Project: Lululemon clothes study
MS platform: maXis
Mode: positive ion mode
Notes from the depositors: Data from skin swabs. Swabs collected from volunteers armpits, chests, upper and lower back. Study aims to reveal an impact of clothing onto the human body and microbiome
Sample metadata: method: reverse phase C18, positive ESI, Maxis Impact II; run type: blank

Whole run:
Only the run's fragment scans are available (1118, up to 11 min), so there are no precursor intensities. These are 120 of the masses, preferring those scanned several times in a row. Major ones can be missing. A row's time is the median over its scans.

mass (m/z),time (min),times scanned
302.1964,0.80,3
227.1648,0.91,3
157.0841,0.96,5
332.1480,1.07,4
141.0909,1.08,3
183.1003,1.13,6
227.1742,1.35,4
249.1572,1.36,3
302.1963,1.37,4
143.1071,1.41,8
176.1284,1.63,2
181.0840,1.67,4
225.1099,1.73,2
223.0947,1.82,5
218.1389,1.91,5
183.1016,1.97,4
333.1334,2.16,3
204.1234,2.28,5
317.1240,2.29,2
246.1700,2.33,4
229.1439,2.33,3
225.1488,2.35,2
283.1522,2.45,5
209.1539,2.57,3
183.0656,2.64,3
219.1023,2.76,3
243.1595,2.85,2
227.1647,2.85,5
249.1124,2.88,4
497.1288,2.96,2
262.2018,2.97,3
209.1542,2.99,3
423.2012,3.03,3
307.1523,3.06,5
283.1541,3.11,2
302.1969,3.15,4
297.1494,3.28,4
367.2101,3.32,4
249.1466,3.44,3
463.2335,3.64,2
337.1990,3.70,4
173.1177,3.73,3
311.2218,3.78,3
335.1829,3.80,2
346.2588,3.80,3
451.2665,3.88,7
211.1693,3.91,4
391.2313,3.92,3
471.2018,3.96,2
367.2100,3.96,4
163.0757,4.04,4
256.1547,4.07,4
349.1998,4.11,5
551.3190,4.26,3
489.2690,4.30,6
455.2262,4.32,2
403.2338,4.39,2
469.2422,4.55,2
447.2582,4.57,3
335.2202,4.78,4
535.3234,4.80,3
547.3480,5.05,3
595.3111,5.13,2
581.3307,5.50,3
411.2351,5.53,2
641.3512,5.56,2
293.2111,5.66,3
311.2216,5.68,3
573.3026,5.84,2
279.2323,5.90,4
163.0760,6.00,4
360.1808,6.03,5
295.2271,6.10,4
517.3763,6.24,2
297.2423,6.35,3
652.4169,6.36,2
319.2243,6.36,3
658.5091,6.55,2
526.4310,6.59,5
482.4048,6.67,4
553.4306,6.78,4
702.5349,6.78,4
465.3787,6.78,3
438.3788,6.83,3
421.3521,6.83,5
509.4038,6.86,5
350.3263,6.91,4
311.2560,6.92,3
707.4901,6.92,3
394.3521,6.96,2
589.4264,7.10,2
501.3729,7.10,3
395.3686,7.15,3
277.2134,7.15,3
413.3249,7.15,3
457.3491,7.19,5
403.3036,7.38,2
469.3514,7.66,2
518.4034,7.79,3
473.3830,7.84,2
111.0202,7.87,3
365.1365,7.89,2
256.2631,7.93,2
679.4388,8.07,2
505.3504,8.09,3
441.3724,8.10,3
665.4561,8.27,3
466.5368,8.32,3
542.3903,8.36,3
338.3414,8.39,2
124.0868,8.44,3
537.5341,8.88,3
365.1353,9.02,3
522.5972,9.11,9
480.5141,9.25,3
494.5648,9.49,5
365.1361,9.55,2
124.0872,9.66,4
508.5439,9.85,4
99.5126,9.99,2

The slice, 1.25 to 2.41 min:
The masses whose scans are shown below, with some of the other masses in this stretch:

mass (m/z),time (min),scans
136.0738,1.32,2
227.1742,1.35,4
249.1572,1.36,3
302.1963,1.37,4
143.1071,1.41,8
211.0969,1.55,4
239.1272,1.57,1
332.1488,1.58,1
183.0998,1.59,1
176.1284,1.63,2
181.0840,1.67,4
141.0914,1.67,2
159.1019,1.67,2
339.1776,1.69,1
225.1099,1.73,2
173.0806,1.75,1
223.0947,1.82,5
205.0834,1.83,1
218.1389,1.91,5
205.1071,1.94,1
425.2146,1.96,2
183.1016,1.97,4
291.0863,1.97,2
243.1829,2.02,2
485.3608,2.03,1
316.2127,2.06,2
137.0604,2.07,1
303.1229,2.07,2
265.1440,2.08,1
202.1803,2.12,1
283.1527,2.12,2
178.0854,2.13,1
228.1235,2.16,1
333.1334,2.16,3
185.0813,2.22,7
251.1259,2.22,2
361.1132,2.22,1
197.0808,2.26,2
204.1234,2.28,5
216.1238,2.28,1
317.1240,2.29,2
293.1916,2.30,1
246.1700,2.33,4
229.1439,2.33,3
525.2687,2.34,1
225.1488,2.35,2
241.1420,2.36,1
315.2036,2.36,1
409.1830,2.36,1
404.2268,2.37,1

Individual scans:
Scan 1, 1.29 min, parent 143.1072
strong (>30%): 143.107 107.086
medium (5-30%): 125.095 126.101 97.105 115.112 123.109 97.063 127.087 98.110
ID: Ion formula C8H15O2+; adduct and structure open.
Peak formulas, by exact mass: m/z 97.063 C6H9O+; m/z 107.086 C8H11+; m/z 115.112 C7H15O+; m/z 125.095 C8H13O+; m/z 143.107 precursor
Ranked candidates for C8H14O2 [M+H]+: CCCC1CCCC(=O)O1 (14%); gamma-Octanolactone, CCCCC1CCC(=O)O1 (5%); Octane-2,3-dione, CCCCCC(=O)C(C)=O (4%); other (77%)

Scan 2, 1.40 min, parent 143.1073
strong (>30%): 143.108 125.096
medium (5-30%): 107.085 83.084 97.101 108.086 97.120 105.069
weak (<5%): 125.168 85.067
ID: Ion C8H15O2+, likely [M+H]+ of C8H14O2; structure open. Likely class: Lactones.
Peak formulas, by exact mass: m/z 83.084 C6H11+; m/z 97.101 C7H13+; m/z 107.085 C8H11+; m/z 125.096 C8H13O+; m/z 143.108 precursor
Ranked candidates for C8H14O2 [M+H]+: CCCC1CCCC(=O)O1 (24%); gamma-Octanolactone, CCCCC1CCC(=O)O1 (12%); other (64%)

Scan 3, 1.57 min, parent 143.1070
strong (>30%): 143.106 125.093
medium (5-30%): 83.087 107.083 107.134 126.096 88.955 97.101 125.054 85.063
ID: Ion C8H15O2+, likely [M+H]+ of C8H14O2; structure open.

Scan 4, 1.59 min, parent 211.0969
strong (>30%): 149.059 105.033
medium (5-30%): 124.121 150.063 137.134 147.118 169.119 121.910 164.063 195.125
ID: Ion formula C11H15O4+; adduct and structure open. This scan alone may not settle the call.

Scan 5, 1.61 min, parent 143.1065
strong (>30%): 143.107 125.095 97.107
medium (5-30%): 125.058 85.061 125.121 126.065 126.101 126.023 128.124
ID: Ion C8H15O2+, likely [M+H]+ of C8H14O2; structure open.

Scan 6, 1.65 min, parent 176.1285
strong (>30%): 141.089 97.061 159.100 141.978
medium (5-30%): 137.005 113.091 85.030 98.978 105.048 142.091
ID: Ion formula C8H18NO3+; adduct and structure open. This scan alone may not settle the call. Much of the strong signal is not assigned to this ion.

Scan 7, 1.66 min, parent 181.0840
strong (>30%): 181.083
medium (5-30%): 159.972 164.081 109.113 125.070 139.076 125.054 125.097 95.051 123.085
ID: Ion formula C8H14NaO3+; adduct and structure open. Another ion of the same compound would help confirm this.

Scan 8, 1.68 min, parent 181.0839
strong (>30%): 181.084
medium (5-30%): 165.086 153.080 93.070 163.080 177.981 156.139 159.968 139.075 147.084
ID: Ion formula C8H14NaO3+; adduct and structure open. Another ion of the same compound would help confirm this.

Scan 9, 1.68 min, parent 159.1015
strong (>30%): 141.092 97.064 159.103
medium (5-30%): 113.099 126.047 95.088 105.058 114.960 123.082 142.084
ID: Ion C8H15O3+, likely [M+H]+ of C8H14O3; structure open. This scan alone may not settle the call.
Peak formulas, by exact mass: m/z 97.064 C6H9O+; m/z 123.082 C8H11O+; m/z 141.092 C8H13O2+; m/z 159.103 precursor

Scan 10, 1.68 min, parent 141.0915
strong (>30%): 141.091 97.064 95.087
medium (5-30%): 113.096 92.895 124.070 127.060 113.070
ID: Appears at about the same time as scan 9, and the two masses fit one molecule, C8H14O3, as [M+H]+ there and [M+H-H2O]+ here. The ion is then C8H13O2+.
Peak formulas, by exact mass: m/z 95.087 C7H11+; m/z 97.064 C6H9O+; m/z 113.096 C7H13O+; m/z 141.091 precursor
Ranked candidates for C8H12O2 [M+H]+: 9-methyl-1,4-dioxaspiro[4.4]non-8-ene, CC1=CCCC12OCCO2 (8%); 3,3-dimethyl-4-propan-2-ylideneoxetan-2-one, CC(C)=C1OC(=O)C1(C)C (4%); 4-ethyl-4-methylcyclopentane-1,3-dione, CCC1(C)CC(=O)CC1=O (4%); other (84%)

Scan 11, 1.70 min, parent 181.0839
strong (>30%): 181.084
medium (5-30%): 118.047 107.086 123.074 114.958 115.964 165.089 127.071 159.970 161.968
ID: Elutes with scan 9, and the two masses fit one molecule, C8H14O3, as [M+H]+ there and [M+Na]+ here. The ion is then C8H14NaO3+.

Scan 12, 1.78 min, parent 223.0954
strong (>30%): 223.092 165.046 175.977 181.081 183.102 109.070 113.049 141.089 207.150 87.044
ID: Best ion formula, uncertain: C10H16NaO4+. Another ion of the same compound would help confirm this. Much of the strong signal is not assigned to this ion.

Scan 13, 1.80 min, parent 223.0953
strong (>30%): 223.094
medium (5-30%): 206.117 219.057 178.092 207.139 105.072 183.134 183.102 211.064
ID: Best ion formula, uncertain: C10H16NaO4+. Another ion of the same compound would help confirm this.

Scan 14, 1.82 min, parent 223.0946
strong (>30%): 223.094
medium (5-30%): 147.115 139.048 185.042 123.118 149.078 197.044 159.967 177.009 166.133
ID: Best ion formula, uncertain: C10H16NaO4+. This scan alone may not settle the call.

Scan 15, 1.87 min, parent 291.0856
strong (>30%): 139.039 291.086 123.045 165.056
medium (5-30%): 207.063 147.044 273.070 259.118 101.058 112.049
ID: Ion C15H15O6+, likely [M+H]+ of C15H14O6; structure open. Likely class: Flavonoids.
Peak formulas, by exact mass: m/z 101.058 C5H9O2+; m/z 123.045 C7H7O2+; m/z 139.039 C7H7O3+; m/z 147.044 C9H7O2+; m/z 165.056 C9H9O3+; m/z 207.063 C11H11O4+; m/z 291.086 precursor
Ranked candidates for C15H14O6 [M+H]+: epicatechin, Oc1cc(O)c2c(c1)OC(c1ccc(O)c(O)c1)C(O)C2 (24%); 2-(2,3-dihydroxyphenyl)-3,4-dihydro-2H-chromene-3,5,7-triol, Oc1cc(O)c2c(c1)OC(c1cccc(O)c1O)C(O)C2 (9%); 3`,4,4`,5,7-Pentahydroxyflavan, Oc1cc(O)c2c(c1)OC(c1ccc(O)c(O)c1)CC2O (5%); other (62%)

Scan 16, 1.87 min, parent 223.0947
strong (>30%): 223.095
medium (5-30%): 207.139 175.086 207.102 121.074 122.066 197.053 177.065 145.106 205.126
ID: Best ion formula, uncertain: C10H16NaO4+. This scan alone may not settle the call.

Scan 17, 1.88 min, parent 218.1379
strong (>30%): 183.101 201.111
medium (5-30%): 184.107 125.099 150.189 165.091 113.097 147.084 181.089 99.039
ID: Best ion formula, uncertain: C10H20NO4+.
Peak formulas, by exact mass: m/z 113.097 C7H13O+; m/z 165.091 C10H13O2+; m/z 183.101 C10H15O3+; m/z 201.111 C10H17O4+

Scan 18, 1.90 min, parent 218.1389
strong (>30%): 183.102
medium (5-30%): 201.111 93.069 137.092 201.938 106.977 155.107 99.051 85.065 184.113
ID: Ion formula C10H20NO4+; adduct and structure open.
Peak formulas, by exact mass: m/z 85.065 C5H9O+; m/z 93.069 C7H9+; m/z 155.107 C9H15O2+; m/z 183.102 C10H15O3+; m/z 201.111 C10H17O4+

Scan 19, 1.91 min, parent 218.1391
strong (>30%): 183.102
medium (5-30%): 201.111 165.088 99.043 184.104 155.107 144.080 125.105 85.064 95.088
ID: Ion C10H20NO4+, likely [M+NH4]+ of C10H16O4; structure open.
Peak formulas, by exact mass: m/z 85.064 C5H9O+; m/z 99.043 C5H7O2+; m/z 155.107 C9H15O2+; m/z 183.102 C10H15O3+; m/z 201.111 C10H17O4+
Ranked candidates for C10H16O4 [M+NH4]+: 6,9-dioxo-decanoic acid, CC(=O)CCC(=O)CCCCC(=O)O (31%); 2-[1-(carboxymethyl)cyclohexyl]acetic acid, O=C(O)CC1(CC(=O)O)CCCCC1 (5%); other (64%)

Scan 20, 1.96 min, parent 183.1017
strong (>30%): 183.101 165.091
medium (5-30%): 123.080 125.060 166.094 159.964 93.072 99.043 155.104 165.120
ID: Appears at about the same time as scan 19, and the two masses fit one molecule, C10H16O4, as [M+NH4]+ there and [M+H-H2O]+ here. So this ion is probably C10H15O3+.
Peak formulas, by exact mass: m/z 93.072 C7H9+; m/z 99.043 C5H7O2+; m/z 123.080 C8H11O+; m/z 125.060 C7H9O2+; m/z 165.091 C10H13O2+; m/z 183.101 precursor

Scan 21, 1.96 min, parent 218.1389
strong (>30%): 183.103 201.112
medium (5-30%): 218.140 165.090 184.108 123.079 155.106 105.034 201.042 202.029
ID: Ion C10H20NO4+, likely [M+NH4]+ of C10H16O4; structure open.
Peak formulas, by exact mass: m/z 105.034 C7H5O+; m/z 123.079 C8H11O+; m/z 155.106 C9H15O2+; m/z 165.090 C10H13O2+; m/z 183.103 C10H15O3+; m/z 201.112 C10H17O4+; m/z 218.140 precursor
Ranked candidates for C10H16O4 [M+NH4]+: 6,9-dioxo-decanoic acid, CC(=O)CCC(=O)CCCCC(=O)O (32%); 2-[1-(carboxymethyl)cyclohexyl]acetic acid, O=C(O)CC1(CC(=O)O)CCCCC1 (5%); other (63%)

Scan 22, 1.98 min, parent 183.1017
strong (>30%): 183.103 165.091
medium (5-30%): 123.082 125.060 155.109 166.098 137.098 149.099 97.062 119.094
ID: Appears at about the same time as scan 19, and together they fit one molecule, C10H16O4, as [M+NH4]+ there and [M+H-H2O]+ here. The ion is then C10H15O3+.
Peak formulas, by exact mass: m/z 123.082 C8H11O+; m/z 125.060 C7H9O2+; m/z 137.098 C9H13O+; m/z 165.091 C10H13O2+; m/z 183.103 precursor

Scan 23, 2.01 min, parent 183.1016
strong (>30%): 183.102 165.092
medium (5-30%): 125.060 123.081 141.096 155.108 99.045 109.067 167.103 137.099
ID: Appears at about the same time as scan 19, and together they fit one molecule, C10H16O4, as [M+NH4]+ there and [M+H-H2O]+ here. That would make the ion C10H15O3+.
Peak formulas, by exact mass: m/z 99.045 C5H7O2+; m/z 109.067 C7H9O+; m/z 123.081 C8H11O+; m/z 125.060 C7H9O2+; m/z 155.108 C9H15O2+; m/z 165.092 C10H13O2+; m/z 183.102 precursor

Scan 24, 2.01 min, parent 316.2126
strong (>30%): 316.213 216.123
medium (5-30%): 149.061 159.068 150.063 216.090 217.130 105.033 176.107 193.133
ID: Best ion formula, uncertain: C16H30NO5+. This scan alone may not settle the call.

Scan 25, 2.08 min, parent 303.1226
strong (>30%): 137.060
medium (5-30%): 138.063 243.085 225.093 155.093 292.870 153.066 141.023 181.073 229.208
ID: Ion C17H19O5+, likely [M+H]+ of C17H18O5; structure open.
Peak formulas, by exact mass: m/z 137.060 C8H9O2+; m/z 225.093 C15H13O2+

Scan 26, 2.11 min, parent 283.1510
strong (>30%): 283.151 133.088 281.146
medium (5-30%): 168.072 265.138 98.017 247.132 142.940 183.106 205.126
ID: Best ion formula, uncertain: C15H23O5+. This scan alone may not settle the call. Much of the strong signal is not assigned to this ion.

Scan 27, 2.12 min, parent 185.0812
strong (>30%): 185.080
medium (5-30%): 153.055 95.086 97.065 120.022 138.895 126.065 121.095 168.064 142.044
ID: Ion C9H13O4+, likely [M+H]+ of C9H12O4; structure open.

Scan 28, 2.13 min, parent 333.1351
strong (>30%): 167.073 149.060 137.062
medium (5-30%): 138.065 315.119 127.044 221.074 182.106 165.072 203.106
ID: Best ion formula, uncertain: C18H21O6+. This scan alone may not settle the call. Much of the strong signal is not assigned to this ion.

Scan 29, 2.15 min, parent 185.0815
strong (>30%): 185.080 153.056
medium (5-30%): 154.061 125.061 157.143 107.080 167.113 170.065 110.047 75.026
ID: Ion C9H13O4+, likely [M+H]+ of C9H12O4; structure open.

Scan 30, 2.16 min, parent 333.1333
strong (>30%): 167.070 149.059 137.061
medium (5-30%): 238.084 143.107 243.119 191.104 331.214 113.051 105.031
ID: Best ion formula, uncertain: C18H21O6+. This scan alone may not settle the call.
Peak formulas, by exact mass: m/z 137.061 C8H9O2+; m/z 143.107 C8H15O2+; m/z 149.059 C9H9O2+; m/z 167.070 C9H11O3+

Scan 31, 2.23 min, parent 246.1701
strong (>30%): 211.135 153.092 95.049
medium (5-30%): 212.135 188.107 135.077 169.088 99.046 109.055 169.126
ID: Best ion formula, uncertain: C12H24NO4+. Much of the strong signal is not assigned to this ion.

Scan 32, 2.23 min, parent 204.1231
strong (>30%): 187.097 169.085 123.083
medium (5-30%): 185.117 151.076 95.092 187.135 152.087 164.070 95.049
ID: Best ion formula, uncertain: C9H18NO4+.
Peak formulas, by exact mass: m/z 95.049 C6H7O+; m/z 151.076 C9H11O2+; m/z 169.085 C9H13O3+; m/z 187.097 C9H15O4+

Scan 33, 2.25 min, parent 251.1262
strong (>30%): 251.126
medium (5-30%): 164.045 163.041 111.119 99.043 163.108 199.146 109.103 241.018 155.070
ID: Best ion formula, uncertain: C12H20NaO4+. This scan alone may not settle the call.

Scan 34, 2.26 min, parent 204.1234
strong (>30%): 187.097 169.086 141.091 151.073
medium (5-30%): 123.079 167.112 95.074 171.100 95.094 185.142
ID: Ion C9H18NO4+, likely [M+NH4]+ of C9H14O4; structure open.
Peak formulas, by exact mass: m/z 123.079 C8H11O+; m/z 141.091 C8H13O2+; m/z 169.086 C9H13O3+; m/z 187.097 C9H15O4+
Ranked candidates for C9H14O4 [M+NH4]+: 5-(2-Methylpropyl)tetrahydro-2-oxo-3-furancarboxylic acid, CC(C)CC1CC(C(=O)O)C(=O)O1 (12%); 5-Butyltetrahydro-2-oxo-3-furancarboxylic acid, CCCCC1CC(C(=O)O)C(=O)O1 (5%); 3-(Carboxymethyl)-2,2-dimethylcyclobutanecarboxylic acid, CC1(C)C(CC(=O)O)CC1C(=O)O (3%); 4-butyl-5-oxooxolane-2-carboxylic acid, CCCCC1CC(C(=O)O)OC1=O (3%); other (77%)

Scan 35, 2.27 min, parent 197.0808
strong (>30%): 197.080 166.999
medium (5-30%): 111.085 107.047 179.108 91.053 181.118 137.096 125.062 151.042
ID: Ion formula C10H13O4+; adduct and structure open. This scan alone may not settle the call. Much of the strong signal is not assigned to this ion.

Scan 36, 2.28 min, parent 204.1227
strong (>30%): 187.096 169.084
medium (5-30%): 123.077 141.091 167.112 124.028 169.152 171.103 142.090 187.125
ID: Best ion formula, uncertain: C9H18NO4+.
Peak formulas, by exact mass: m/z 141.091 C8H13O2+; m/z 169.084 C9H13O3+; m/z 187.096 C9H15O4+

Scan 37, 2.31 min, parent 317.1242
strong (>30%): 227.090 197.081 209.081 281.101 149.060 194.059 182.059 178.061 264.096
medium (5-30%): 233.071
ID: Best ion formula, uncertain: C14H21O8+. This scan alone may not settle the call.
Peak formulas, by exact mass: m/z 149.060 C9H9O2+; m/z 197.081 C10H13O4+; m/z 209.081 C11H13O4+; m/z 227.090 C11H15O5+; m/z 281.101 C14H17O6+

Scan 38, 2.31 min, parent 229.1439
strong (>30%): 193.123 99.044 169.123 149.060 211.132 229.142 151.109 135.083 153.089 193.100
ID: Best ion formula, uncertain: C12H21O4+.
Peak formulas, by exact mass: m/z 99.044 C5H7O2+; m/z 149.060 C9H9O2+; m/z 153.089 C9H13O2+; m/z 169.123 C10H17O2+; m/z 193.123 C12H17O2+; m/z 211.132 C12H19O3+; m/z 229.142 precursor

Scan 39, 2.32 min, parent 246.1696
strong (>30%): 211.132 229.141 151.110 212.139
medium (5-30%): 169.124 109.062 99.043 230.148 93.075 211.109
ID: Best ion formula, uncertain: C12H24NO4+.

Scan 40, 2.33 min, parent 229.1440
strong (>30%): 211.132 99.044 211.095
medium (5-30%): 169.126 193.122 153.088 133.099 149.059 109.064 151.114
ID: Best ion formula, uncertain: C12H21O4+. Much of the strong signal is not assigned to this ion.

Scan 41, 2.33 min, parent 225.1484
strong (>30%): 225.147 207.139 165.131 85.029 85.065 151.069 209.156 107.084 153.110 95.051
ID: Best ion formula, uncertain: C13H21O3+.

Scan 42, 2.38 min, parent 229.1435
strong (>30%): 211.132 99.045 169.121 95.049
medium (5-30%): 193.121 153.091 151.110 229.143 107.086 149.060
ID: Ion formula C12H21O4+; adduct and structure open.
Peak formulas, by exact mass: m/z 95.049 C6H7O+; m/z 99.045 C5H7O2+; m/z 107.086 C8H11+; m/z 149.060 C9H9O2+; m/z 153.091 C9H13O2+; m/z 169.121 C10H17O2+; m/z 193.121 C12H17O2+; m/z 211.132 C12H19O3+; m/z 229.143 precursor

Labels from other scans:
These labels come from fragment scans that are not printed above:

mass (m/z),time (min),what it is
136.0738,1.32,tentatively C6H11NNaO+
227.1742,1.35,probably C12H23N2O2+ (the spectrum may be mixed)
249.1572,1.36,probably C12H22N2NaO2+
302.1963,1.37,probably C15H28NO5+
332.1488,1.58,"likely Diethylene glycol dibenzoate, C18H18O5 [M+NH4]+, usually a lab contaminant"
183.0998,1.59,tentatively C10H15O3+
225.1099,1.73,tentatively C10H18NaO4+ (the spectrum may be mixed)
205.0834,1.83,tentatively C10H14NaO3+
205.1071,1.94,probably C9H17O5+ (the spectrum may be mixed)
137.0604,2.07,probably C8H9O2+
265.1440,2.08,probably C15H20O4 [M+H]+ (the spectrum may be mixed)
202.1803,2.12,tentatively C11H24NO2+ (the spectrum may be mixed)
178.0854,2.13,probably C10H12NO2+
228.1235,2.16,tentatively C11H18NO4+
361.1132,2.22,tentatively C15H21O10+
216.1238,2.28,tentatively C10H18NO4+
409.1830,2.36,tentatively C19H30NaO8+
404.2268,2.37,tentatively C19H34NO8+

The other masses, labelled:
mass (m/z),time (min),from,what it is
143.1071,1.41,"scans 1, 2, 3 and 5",probably C8H14O2 [M+H]+
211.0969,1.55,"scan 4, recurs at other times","probably C11H15O4+ (perhaps background, or a peak's tail)"
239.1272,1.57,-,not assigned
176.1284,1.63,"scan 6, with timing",probably [M+NH4]+ of the molecule that gives 159.1019 (C8H14O3)
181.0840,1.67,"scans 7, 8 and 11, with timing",probably [M+Na]+ of the molecule that gives 159.1019 (C8H14O3)
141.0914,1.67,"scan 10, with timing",probably [M+H-H2O]+ of the molecule that gives 159.1019 (C8H14O3)
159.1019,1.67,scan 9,probably C8H14O3 [M+H]+
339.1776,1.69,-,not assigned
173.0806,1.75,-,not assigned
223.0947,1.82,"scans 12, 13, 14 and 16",tentatively C10H16NaO4+ (the spectrum may be mixed)
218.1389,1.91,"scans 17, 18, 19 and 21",probably C10H16O4 [M+NH4]+
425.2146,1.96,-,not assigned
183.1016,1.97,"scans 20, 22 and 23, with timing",probably [M+H-H2O]+ of the molecule that gives 218.1389 (C10H16O4)
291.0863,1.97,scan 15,probably C15H14O6 [M+H]+
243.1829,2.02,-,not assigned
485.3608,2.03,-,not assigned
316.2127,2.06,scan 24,tentatively C16H30NO5+
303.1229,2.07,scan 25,probably C17H18O5 [M+H]+
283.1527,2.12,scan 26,tentatively C15H23O5+ (the spectrum may be mixed)
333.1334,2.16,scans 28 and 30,tentatively C18H21O6+ (the spectrum may be mixed)
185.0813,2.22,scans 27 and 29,probably C9H12O4 [M+H]+
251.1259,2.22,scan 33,tentatively C12H20NaO4+
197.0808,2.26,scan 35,probably C10H13O4+ (the spectrum may be mixed)
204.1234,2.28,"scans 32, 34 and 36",probably C9H14O4 [M+NH4]+
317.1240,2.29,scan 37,tentatively C14H21O8+
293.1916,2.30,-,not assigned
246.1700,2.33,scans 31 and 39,tentatively C12H24NO4+ (the spectrum may be mixed)
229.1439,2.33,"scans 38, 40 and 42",tentatively C12H21O4+
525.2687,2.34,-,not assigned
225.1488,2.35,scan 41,tentatively C13H21O3+
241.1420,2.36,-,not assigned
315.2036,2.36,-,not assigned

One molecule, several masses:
- At 1.67 min, 4 masses probably come from one molecule, C8H14O3: 159.1019 [M+H]+, 181.0840 [M+Na]+, 176.1284 [M+NH4]+ and 141.0914 [M+H-H2O]+.
- At 1.91 min, 2 masses probably come from one molecule, C10H16O4: 218.1389 [M+NH4]+ and 183.1016 [M+H-H2O]+.